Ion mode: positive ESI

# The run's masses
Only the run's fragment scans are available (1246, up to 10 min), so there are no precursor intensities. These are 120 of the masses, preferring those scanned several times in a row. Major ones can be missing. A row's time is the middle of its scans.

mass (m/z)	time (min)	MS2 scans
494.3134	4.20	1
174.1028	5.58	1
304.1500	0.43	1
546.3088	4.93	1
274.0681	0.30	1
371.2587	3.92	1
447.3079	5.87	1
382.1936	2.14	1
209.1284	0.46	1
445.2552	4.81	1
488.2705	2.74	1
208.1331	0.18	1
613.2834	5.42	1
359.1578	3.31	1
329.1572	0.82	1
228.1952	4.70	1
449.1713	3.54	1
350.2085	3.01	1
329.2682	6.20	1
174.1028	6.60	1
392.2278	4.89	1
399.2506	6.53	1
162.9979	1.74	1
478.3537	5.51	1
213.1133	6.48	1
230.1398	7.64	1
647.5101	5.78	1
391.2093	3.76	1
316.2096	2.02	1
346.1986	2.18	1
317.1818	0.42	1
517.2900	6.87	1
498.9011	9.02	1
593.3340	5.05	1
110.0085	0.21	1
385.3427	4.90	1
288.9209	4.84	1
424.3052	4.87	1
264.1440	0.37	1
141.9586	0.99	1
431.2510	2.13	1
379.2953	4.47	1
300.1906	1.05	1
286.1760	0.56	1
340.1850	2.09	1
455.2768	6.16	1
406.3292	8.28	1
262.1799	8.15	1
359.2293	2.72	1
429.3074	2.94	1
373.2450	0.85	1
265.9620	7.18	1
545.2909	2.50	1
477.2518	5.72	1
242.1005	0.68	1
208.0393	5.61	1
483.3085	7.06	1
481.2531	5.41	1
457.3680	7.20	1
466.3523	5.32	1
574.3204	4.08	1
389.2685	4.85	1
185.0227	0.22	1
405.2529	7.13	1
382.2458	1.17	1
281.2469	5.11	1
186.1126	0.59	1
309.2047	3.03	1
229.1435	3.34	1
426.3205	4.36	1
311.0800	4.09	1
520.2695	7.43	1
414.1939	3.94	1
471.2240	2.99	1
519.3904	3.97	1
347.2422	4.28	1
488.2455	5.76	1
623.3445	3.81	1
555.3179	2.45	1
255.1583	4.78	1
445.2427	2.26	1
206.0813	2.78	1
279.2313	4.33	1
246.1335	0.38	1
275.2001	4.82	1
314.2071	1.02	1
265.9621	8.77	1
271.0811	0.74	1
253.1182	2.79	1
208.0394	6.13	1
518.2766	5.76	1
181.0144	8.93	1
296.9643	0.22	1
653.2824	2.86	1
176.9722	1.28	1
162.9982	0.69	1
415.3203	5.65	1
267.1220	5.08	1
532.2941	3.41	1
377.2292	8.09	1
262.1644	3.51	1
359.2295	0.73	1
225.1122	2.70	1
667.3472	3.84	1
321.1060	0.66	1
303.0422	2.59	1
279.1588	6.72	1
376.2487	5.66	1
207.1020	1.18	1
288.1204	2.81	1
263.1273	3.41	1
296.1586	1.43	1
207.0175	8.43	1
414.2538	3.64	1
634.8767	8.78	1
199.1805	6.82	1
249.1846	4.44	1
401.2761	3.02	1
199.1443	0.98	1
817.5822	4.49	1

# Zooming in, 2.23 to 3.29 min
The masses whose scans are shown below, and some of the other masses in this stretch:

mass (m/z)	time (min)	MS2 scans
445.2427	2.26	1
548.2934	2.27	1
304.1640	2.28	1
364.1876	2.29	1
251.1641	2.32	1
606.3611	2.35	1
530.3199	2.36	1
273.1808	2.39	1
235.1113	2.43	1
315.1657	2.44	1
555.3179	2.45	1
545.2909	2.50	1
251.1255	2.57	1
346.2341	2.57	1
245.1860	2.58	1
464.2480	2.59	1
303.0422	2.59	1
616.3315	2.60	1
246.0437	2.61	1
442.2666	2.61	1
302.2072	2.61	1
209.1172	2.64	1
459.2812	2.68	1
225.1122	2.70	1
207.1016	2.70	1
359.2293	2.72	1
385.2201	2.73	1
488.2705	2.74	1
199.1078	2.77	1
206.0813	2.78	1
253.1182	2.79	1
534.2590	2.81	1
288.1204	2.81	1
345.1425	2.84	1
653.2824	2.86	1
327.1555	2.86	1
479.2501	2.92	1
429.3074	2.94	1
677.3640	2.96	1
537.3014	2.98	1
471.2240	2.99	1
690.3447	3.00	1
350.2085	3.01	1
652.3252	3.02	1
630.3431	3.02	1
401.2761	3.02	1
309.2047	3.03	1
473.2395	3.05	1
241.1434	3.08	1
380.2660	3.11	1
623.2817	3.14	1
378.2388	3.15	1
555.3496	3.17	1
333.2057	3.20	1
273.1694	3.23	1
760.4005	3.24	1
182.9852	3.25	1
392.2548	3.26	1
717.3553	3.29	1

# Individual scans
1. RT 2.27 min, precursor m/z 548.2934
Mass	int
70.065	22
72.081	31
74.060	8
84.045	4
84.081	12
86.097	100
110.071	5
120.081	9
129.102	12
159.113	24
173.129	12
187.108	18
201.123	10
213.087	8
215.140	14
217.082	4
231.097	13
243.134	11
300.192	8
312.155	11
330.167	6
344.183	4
Ion C23H42N5O10+, likely [M+H]+ of C23H41N5O10; structure open. Confidence 0.89.
Fragment ions:
- 330.167 = C14H24N3O6+
- 312.155 = C14H22N3O5+
- 300.192 = C14H26N3O4+
- 243.134 = C11H19N2O4+
- 231.097 = C9H15N2O5+
- 215.140 = C10H19N2O3+
- 213.087 = C9H13N2O4+
- 201.123 = C9H17N2O3+
- 187.108 = C8H15N2O3+
- 173.129 = C8H17N2O2+
- 159.113 = C7H15N2O2+
- 129.102 = C6H13N2O+
- 120.081 = C8H10N+
- 110.071 = C5H8N3+
- 86.097 = C5H12N+
- 84.081 = C5H10N+
- 84.045 = C4H6NO+
- 74.060 = C3H8NO+
- 72.081 = C4H10N+
- 70.065 = C4H8N+
Structure candidates for C23H41N5O10 [M+H]+, most likely first:
- CC(C)CC(NC(=O)C(NC(=O)C(N)CO)C(C)C)C(=O)NC(CCC(=O)O)C(=O)NC(C(=O)O)C(C)O (in silico), p=0.14
- other, p=0.86

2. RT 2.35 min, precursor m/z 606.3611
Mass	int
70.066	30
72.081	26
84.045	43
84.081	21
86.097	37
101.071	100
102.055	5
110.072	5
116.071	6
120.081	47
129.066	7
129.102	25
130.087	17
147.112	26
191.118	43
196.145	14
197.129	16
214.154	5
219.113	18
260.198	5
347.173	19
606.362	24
Ion C29H48N7O7+, likely [M+H]+ of C29H47N7O7; structure open. Confidence 0.98. Likely class: Polypeptides.
Fragment ions:
- 606.362 = C29H48N7O7+ (precursor)
- 219.113 = C12H15N2O2+
- 214.154 = C10H20N3O2+
- 197.129 = C10H17N2O2+
- 196.145 = C10H18N3O+
- 191.118 = C11H15N2O+
- 147.112 = C6H15N2O2+
- 130.087 = C6H12NO2+
- 129.102 = C6H13N2O+
- 129.066 = C5H9N2O2+
- 120.081 = C8H10N+
- 116.071 = C5H10NO2+
- 110.072 = C5H8N3+
- 102.055 = C4H8NO2+
- 101.071 = C4H9N2O+
- 86.097 = C5H12N+
- 84.081 = C5H10N+
- 84.045 = C4H6NO+
- 72.081 = C4H10N+
- 70.066 = C4H8N+
Structure candidates for C29H47N7O7 [M+H]+, most likely first:
- CCC(C)C(NC(=O)C(CCC(N)=O)NC(=O)C(Cc1ccccc1)NC(=O)C(C)N)C(=O)NC(CCCCN)C(=O)O (in silico), p=0.12
- other, p=0.88

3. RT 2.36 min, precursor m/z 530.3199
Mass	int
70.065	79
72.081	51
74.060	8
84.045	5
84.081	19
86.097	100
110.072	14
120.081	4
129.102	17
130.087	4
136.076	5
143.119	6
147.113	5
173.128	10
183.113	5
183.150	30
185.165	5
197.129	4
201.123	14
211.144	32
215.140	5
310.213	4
Ion C24H44N5O8+, likely [M+H]+ of C24H43N5O8; structure open. Confidence 0.95. Likely class: Polypeptides.
Fragment ions:
- 310.213 = C16H28N3O3+
- 215.140 = C10H19N2O3+
- 211.144 = C11H19N2O2+
- 201.123 = C9H17N2O3+
- 197.129 = C10H17N2O2+
- 185.165 = C10H21N2O+
- 183.150 = C10H19N2O+
- 183.113 = C9H15N2O2+
- 173.128 = C8H17N2O2+
- 147.113 = C6H15N2O2+
- 143.119 = C7H15N2O+
- 136.076 = C8H10NO+
- 130.087 = C6H12NO2+
- 129.102 = C6H13N2O+
- 110.072 = C5H8N3+
- 86.097 = C5H12N+
- 84.081 = C5H10N+
- 84.045 = C4H6NO+
- 74.060 = C3H8NO+
- 72.081 = C4H10N+
- 70.065 = C4H8N+

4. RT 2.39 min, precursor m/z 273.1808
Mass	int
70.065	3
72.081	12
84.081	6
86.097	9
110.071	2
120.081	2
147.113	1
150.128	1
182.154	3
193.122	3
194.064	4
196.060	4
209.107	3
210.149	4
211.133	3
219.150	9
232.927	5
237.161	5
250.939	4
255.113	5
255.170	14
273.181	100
Ion formula probably C13H25N2O4+. Confidence 0.78.
Fragment ions:
- 273.181 = C13H25N2O4+ (precursor)
- 255.170 = C13H23N2O3+ loss of H2O
- 237.161 = C13H21N2O2+ loss of 2 H2O
- 219.150 = C13H19N2O+ loss of 3 H2O
- 211.133 = C12H19O3+ loss of CH6N2O
- 210.149 = C12H20NO2+ loss of CH5NO2
- 193.122 = C12H17O2+
- 182.154 = C11H20NO+ loss of C2H5NO3
- 150.128 = C10H16N+
- 147.113 = C6H15N2O2+
- 120.081 = C8H10N+
- 86.097 = C5H12N+
- 84.081 = C5H10N+
- 72.081 = C4H10N+
- 70.065 = C4H8N+

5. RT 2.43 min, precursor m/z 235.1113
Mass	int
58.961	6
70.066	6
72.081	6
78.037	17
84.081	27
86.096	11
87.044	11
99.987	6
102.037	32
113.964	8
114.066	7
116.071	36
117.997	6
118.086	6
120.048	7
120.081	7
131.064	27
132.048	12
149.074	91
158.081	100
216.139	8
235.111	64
Ion C9H19N2O3S+, likely [M+H]+ of C9H18N2O3S; structure open. Confidence 0.95. Likely class: Carboxylic acids and derivatives.
Fragment ions:
- 235.111 = C9H19N2O3S+ (precursor)
- 158.081 = C7H12NO3+ loss of C2H7NS
- 149.074 = C5H13N2OS+ loss of C4H6O2
- 132.048 = C5H10NOS+
- 131.064 = C5H11N2S+
- 120.081 = C8H10N+
- 120.048 = C4H10NOS+
- 118.086 = C5H12NO2+
- 116.071 = C5H10NO2+
- 113.964 = C3NO2S+
- 102.037 = C4H8NS+
- 87.044 = C4H7O2+
- 86.096 = C5H12N+
- 84.081 = C5H10N+
- 78.037 = C2H8NS+
- 72.081 = C4H10N+
- 70.066 = C4H8N+

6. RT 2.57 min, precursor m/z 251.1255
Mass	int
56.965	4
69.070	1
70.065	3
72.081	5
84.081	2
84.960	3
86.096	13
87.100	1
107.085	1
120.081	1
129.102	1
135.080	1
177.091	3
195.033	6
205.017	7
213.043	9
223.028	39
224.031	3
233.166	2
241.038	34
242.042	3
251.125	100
By mass alone: 86.096 C5H12N+, 84.081 C5H10N+, 72.081 C4H10N+, 70.065 C4H8N+. Often a marker: 86.096 (leucine or isoleucine immonium); isomers are possible. No formula scored well. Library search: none.

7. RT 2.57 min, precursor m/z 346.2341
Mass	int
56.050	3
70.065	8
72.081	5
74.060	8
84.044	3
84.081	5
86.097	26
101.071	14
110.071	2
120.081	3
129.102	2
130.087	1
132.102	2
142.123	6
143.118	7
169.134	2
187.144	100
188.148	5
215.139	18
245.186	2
Ion C16H32N3O5+, likely [M+H]+ of C16H31N3O5; structure open. Confidence 0.98. Likely class: Polypeptides.
Fragment ions:
- 215.139 = C10H19N2O3+
- 187.144 = C9H19N2O2+
- 143.118 = C7H15N2O+
- 142.123 = C8H16NO+
- 101.071 = C4H9N2O+
- 86.097 = C5H12N+
- 84.081 = C5H10N+
- 74.060 = C3H8NO+
- 72.081 = C4H10N+
- 70.065 = C4H8N+
Structure candidates for C16H31N3O5 [M+H]+, most likely first:
- Thr-Ile-Ile, CCC(C)C(NC(=O)C(NC(=O)C(N)C(C)O)C(C)CC)C(=O)O, p=0.13
- Thr-Ile-Leu, CCC(C)C(NC(=O)C(N)C(C)O)C(=O)NC(CC(C)C)C(=O)O, p=0.07
- Thr-Leu-Ile, CCC(C)C(NC(=O)C(CC(C)C)NC(=O)C(N)C(C)O)C(=O)O, p=0.05
- other, p=0.75

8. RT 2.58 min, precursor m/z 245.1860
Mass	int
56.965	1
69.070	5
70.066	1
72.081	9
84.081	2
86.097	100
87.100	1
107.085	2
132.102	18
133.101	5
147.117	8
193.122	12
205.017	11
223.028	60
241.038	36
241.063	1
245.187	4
[M+H]+ of C12H24N2O3; a weak lead is H-Leu-Ile-OH, CCC(C)C(NC(=O)C(N)CC(C)C)C(=O)O or something close to it. Some main peaks are unassigned, so the spectrum may be mixed.

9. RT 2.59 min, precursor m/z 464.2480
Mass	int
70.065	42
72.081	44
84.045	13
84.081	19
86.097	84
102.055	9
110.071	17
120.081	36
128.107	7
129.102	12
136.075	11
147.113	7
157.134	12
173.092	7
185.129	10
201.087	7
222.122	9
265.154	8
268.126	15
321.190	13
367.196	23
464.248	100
Ion C20H35N5NaO6+, likely [M+Na]+ of C20H35N5O6; structure open. This ion alone may not settle the call. Confidence 0.84.
Fragment ions:
- 464.248 = C20H35N5NaO6+ (precursor)
- 321.190 = C14H26N4NaO3+
- 265.154 = C14H21N2O3+
- 222.122 = C9H17N3NaO2+
- 201.087 = C8H13N2O4+
- 185.129 = C9H17N2O2+
- 173.092 = C7H13N2O3+
- 157.134 = C8H17N2O+
- 147.113 = C6H15N2O2+
- 136.075 = C8H10NO+
- 129.102 = C6H13N2O+
- 128.107 = C7H14NO+
- 120.081 = C8H10N+
- 110.071 = C5H8N3+
- 102.055 = C4H8NO2+
- 86.097 = C5H12N+
- 84.081 = C5H10N+
- 84.045 = C4H6NO+
- 72.081 = C4H10N+
- 70.065 = C4H8N+

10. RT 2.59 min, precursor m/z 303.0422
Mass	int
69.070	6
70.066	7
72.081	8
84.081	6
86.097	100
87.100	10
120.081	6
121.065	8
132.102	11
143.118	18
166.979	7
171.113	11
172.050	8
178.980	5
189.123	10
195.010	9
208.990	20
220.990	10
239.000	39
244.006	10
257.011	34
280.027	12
Probably not a sample metabolite as such: iron adduct ion, FeC13H15N2O3+. Confidence 0.71.

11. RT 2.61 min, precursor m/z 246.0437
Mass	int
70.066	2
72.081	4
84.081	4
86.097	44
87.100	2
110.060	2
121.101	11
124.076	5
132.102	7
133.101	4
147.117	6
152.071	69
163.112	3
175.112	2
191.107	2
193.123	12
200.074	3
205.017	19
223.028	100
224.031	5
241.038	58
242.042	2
By mass alone: 152.071 C8H10NO2+. No formula scored well. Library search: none.

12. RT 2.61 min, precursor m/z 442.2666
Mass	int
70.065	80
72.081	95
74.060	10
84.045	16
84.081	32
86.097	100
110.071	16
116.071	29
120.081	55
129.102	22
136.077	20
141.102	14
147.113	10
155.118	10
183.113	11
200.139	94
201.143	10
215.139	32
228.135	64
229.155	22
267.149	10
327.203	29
Elutes with scan 9, and the two masses fit one molecule, C20H35N5O6, as [M+Na]+ there and [M+H]+ here. That would make the ion C20H36N5O6+.
Fragment ions:
- 327.203 = C15H27N4O4+
- 267.149 = C17H19N2O+
- 229.155 = C11H21N2O3+
- 228.135 = C10H18N3O3+
- 215.139 = C10H19N2O3+
- 200.139 = C9H18N3O2+
- 183.113 = C9H15N2O2+
- 155.118 = C8H15N2O+
- 147.113 = C6H15N2O2+
- 141.102 = C7H13N2O+
- 136.077 = C8H10NO+
- 129.102 = C6H13N2O+
- 120.081 = C8H10N+
- 116.071 = C5H10NO2+
- 110.071 = C5H8N3+
- 86.097 = C5H12N+
- 84.081 = C5H10N+
- 84.045 = C4H6NO+
- 74.060 = C3H8NO+
- 72.081 = C4H10N+
- 70.065 = C4H8N+
Structure candidates for C20H35N5O6 [M+H]+, most likely first:
- CCC(C)C(NC(=O)C(N)CC(N)=O)C(=O)NC(C(=O)N1CCCC1C(=O)O)C(C)C (in silico), p=0.10
- CC(C)CC(NC(=O)C(N)CC(N)=O)C(=O)NC(C(=O)N1CCCC1C(=O)O)C(C)C (in silico), p=0.03
- other, p=0.87

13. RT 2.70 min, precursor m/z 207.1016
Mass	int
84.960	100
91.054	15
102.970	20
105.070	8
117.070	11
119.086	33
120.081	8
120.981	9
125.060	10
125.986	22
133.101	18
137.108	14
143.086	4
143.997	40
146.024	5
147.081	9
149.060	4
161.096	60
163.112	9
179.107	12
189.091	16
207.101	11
The ion is C12H15O3+.

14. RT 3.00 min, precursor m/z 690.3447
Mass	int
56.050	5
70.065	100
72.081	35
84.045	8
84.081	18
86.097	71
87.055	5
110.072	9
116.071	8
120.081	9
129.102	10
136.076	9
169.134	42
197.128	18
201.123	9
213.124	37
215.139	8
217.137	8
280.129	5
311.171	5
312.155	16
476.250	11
Ion C32H48N7O10+, likely [M+H]+ of C32H47N7O10; structure open. Confidence 0.96. Likely class: Carboxylic acids and derivatives.
Fragment ions:
- 312.155 = C14H22N3O5+
- 280.129 = C13H18N3O4+
- 215.139 = C10H19N2O3+
- 213.124 = C10H17N2O3+
- 201.123 = C9H17N2O3+
- 197.128 = C10H17N2O2+
- 169.134 = C9H17N2O+
- 136.076 = C8H10NO+
- 129.102 = C6H13N2O+
- 120.081 = C8H10N+
- 116.071 = C5H10NO2+
- 110.072 = C5H8N3+
- 87.055 = C3H7N2O+
- 86.097 = C5H12N+
- 84.081 = C5H10N+
- 84.045 = C4H6NO+
- 72.081 = C4H10N+
- 70.065 = C4H8N+
- 56.050 = C3H6N+
Structure candidates for C32H47N7O10 [M+H]+, most likely first:
- CC(C)C(N)C(=O)NC(CC(=O)O)C(=O)N1CCCC1C(=O)NC(C(=O)NC(CC(N)=O)C(=O)NC(Cc1ccccc1)C(=O)O)C(C)C (in silico), p=0.15
- other, p=0.85

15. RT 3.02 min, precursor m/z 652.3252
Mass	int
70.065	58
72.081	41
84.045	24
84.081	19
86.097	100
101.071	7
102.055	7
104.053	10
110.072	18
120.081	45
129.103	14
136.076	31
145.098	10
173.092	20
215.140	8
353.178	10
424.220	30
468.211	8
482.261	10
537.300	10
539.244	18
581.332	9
Ion C27H47N7NaO10+, likely [M+Na]+ of C27H47N7O10; structure open. This ion alone may not settle the call. Confidence 0.84.
Fragment ions:
- 581.332 = C27H45N6O8+ loss of H2NNaO2
- 537.300 = C23H42N6NaO7+
- 215.140 = C10H19N2O3+
- 173.092 = C7H13N2O3+
- 145.098 = C6H13N2O2+
- 136.076 = C8H10NO+
- 129.103 = C6H13N2O+
- 120.081 = C8H10N+
- 110.072 = C5H8N3+
- 102.055 = C4H8NO2+
- 101.071 = C4H9N2O+
- 86.097 = C5H12N+
- 84.081 = C5H10N+
- 84.045 = C4H6NO+
- 72.081 = C4H10N+
- 70.065 = C4H8N+

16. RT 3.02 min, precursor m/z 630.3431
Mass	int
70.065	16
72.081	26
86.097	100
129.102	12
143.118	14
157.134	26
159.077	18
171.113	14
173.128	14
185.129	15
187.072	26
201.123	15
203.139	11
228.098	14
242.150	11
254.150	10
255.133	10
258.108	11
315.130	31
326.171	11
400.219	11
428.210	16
Appears at about the same time as scan 15, and the two masses fit one molecule, C27H47N7O10, as [M+Na]+ there and [M+H]+ here. So this ion is probably C27H48N7O10+.
Fragment ions:
- 428.210 = C13H30N7O9+
- 326.171 = C15H24N3O5+
- 258.108 = C10H16N3O5+
- 255.133 = C10H17N5O3+•
- 254.150 = C12H20N3O3+
- 242.150 = C11H20N3O3+
- 228.098 = C9H14N3O4+
- 203.139 = C9H19N2O3+
- 201.123 = C9H17N2O3+
- 187.072 = C7H11N2O4+
- 185.129 = C9H17N2O2+
- 173.128 = C8H17N2O2+
- 171.113 = C8H15N2O2+
- 159.077 = C6H11N2O3+
- 157.134 = C8H17N2O+
- 143.118 = C7H15N2O+
- 129.102 = C6H13N2O+
- 86.097 = C5H12N+
- 72.081 = C4H10N+
- 70.065 = C4H8N+

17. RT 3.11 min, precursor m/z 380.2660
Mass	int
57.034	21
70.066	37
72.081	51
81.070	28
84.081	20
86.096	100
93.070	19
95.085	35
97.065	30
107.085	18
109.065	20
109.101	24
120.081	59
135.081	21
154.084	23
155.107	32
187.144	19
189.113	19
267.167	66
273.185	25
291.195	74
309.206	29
The ion is C18H38NO7+. Confidence 0.92.
Fragment ions:
- 309.206 = C18H29O4+
- 291.195 = C18H27O3+
- 189.113 = C9H17O4+
- 155.107 = C9H15O2+
- 135.081 = C9H11O+
- 109.101 = C8H13+
- 109.065 = C7H9O+
- 107.085 = C8H11+
- 97.065 = C6H9O+
- 95.085 = C7H11+
- 93.070 = C7H9+
- 81.070 = C6H9+
- 57.034 = C3H5O+

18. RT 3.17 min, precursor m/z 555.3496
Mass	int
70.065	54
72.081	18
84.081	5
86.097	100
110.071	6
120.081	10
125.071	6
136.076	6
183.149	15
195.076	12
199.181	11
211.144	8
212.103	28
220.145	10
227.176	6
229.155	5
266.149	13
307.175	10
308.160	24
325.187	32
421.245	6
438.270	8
Ion C26H47N6O7+, likely [M+H]+ of C26H46N6O7; structure open. Confidence 0.94.
Fragment ions:
- 438.270 = C21H36N5O5+
- 421.245 = C21H33N4O5+
- 325.187 = C15H25N4O4+
- 308.160 = C15H22N3O4+
- 307.175 = C14H27O7+
- 266.149 = C13H20N3O3+
- 229.155 = C11H21N2O3+
- 227.176 = C12H23N2O2+
- 220.145 = C12H18N3O+
- 212.103 = C9H14N3O3+
- 211.144 = C11H19N2O2+
- 199.181 = C11H23N2O+
- 195.076 = C9H11N2O3+
- 183.149 = C10H19N2O+
- 136.076 = C8H10NO+
- 125.071 = C6H9N2O+
- 120.081 = C8H10N+
- 110.071 = C5H8N3+
- 86.097 = C5H12N+
- 84.081 = C5H10N+
- 72.081 = C4H10N+
- 70.065 = C4H8N+

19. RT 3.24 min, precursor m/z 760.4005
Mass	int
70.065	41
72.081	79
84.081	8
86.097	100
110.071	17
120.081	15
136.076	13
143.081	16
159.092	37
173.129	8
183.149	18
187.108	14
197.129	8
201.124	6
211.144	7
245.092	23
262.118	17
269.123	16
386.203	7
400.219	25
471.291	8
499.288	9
Ion C35H54N9O10+, likely [M+H]+ of C35H53N9O10; structure open. Confidence 0.76. Likely class: Polypeptides.
Fragment ions:
- 499.288 = C22H39N6O7+
- 269.123 = C10H21O8+
- 262.118 = C13H16N3O3+
- 245.092 = C13H13N2O3+
- 211.144 = C11H19N2O2+
- 201.124 = C9H17N2O3+
- 197.129 = C10H17N2O2+
- 187.108 = C8H15N2O3+
- 183.149 = C10H19N2O+
- 173.129 = C8H17N2O2+
- 159.092 = C10H11N2+
- 143.081 = C6H11N2O2+
- 136.076 = C8H10NO+
- 120.081 = C8H10N+
- 110.071 = C5H8N3+
- 86.097 = C5H12N+
- 84.081 = C5H10N+
- 72.081 = C4H10N+
- 70.065 = C4H8N+

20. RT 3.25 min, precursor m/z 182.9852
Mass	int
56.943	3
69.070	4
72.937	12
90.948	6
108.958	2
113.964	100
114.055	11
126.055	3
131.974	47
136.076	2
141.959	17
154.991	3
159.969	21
Reads as inorganic or metal-containing ion. Confidence 0.80.

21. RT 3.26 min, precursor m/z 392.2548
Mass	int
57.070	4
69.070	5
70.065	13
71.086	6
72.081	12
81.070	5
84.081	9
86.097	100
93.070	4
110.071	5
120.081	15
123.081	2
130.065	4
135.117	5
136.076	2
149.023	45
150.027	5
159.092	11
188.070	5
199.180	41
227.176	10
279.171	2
[M+H]+ of C21H33N3O4; a weak lead is Leu-Leu-Phe, CC(C)CC(N)C(=O)NC(CC(C)C)C(=O)NC(Cc1ccccc1)C(=O)O or something close to it. Confidence 0.51. Likely class: Polypeptides.
Fragment ions:
- 227.176 = C12H23N2O2+
- 199.180 = C11H23N2O+
- 188.070 = C11H10NO2+
- 159.092 = C10H11N2+
- 149.023 = C8H5O3+
- 135.117 = C10H15+
- 120.081 = C8H10N+
- 110.071 = C5H8N3+
- 93.070 = C7H9+
- 86.097 = C5H12N+
- 84.081 = C5H10N+
- 81.070 = C6H9+
- 72.081 = C4H10N+
- 71.086 = C5H11+
- 70.065 = C4H8N+
- 69.070 = C5H9+
- 57.070 = C4H9+
Structure candidates for C21H33N3O4 [M+H]+, most likely first:
- Leu-Leu-Phe, CC(C)CC(N)C(=O)NC(CC(C)C)C(=O)NC(Cc1ccccc1)C(=O)O, p=0.10
- Leu-Ile-Phe, CCC(C)C(NC(=O)C(N)CC(C)C)C(=O)NC(Cc1ccccc1)C(=O)O, p=0.04
- other, p=0.86

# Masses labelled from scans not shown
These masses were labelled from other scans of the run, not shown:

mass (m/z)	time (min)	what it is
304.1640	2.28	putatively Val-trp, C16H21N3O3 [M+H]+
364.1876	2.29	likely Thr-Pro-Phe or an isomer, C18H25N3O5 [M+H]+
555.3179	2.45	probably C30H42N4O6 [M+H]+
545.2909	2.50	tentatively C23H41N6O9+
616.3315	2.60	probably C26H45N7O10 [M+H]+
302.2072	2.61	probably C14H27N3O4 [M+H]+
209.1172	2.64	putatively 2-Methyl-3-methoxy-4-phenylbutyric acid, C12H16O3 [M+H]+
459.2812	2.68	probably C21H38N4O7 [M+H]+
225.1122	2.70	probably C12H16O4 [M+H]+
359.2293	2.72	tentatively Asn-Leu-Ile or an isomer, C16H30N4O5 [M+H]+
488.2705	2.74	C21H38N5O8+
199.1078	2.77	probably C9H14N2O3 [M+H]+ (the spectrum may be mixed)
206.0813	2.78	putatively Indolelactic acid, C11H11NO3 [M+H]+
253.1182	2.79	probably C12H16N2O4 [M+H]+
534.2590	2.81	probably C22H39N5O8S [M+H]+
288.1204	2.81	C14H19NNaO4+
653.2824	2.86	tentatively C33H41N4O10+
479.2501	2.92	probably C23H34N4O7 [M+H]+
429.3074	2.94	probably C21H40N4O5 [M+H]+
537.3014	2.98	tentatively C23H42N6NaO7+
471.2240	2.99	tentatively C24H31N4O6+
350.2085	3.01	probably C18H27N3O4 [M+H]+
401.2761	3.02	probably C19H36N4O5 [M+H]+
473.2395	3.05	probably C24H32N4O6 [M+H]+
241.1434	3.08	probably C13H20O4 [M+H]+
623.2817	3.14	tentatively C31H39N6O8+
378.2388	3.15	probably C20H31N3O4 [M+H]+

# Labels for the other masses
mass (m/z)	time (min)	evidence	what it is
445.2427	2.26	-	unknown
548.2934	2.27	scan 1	probably C23H41N5O10 [M+H]+
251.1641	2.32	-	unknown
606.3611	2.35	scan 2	probably C29H47N7O7 [M+H]+
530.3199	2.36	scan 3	probably C24H43N5O8 [M+H]+
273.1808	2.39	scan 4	tentatively C13H25N2O4+
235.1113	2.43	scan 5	probably C9H18N2O3S [M+H]+
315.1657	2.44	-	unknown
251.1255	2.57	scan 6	unknown
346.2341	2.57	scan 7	probably C16H31N3O5 [M+H]+
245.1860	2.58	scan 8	tentatively H-Leu-Ile-OH or an isomer, C12H24N2O3 [M+H]+ (the spectrum may be mixed)
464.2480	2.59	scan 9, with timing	probably [M+Na]+ of the molecule that gives 442.2666 (C20H35N5O6)
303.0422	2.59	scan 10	probably an iron adduct ion
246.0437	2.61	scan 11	unknown
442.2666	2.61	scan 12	probably C20H35N5O6 [M+H]+
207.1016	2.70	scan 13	probably C12H15O3+
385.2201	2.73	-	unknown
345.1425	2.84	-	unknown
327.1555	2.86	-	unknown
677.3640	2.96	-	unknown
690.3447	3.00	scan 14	probably C32H47N7O10 [M+H]+
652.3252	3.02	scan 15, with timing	probably [M+Na]+ of the molecule that gives 630.3431 (C27H47N7O10)
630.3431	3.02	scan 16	probably C27H47N7O10 [M+H]+
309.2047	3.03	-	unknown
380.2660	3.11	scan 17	C18H38NO7+
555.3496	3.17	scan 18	probably C26H46N6O7 [M+H]+
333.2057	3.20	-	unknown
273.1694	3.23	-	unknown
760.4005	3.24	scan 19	probably C35H53N9O10 [M+H]+
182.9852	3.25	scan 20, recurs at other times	probably an inorganic or metal-containing ion (perhaps background, or a peak's tail)
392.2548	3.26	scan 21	tentatively Leu-Leu-Phe or an isomer, C21H33N3O4 [M+H]+
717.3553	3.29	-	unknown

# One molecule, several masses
- At 2.61 min, 2 masses probably come from one molecule, C20H35N5O6: 442.2666 [M+H]+ and 464.2480 [M+Na]+.
- At 3.02 min, 2 masses probably come from one molecule, C27H47N7O10: 630.3431 [M+H]+ and 652.3252 [M+Na]+.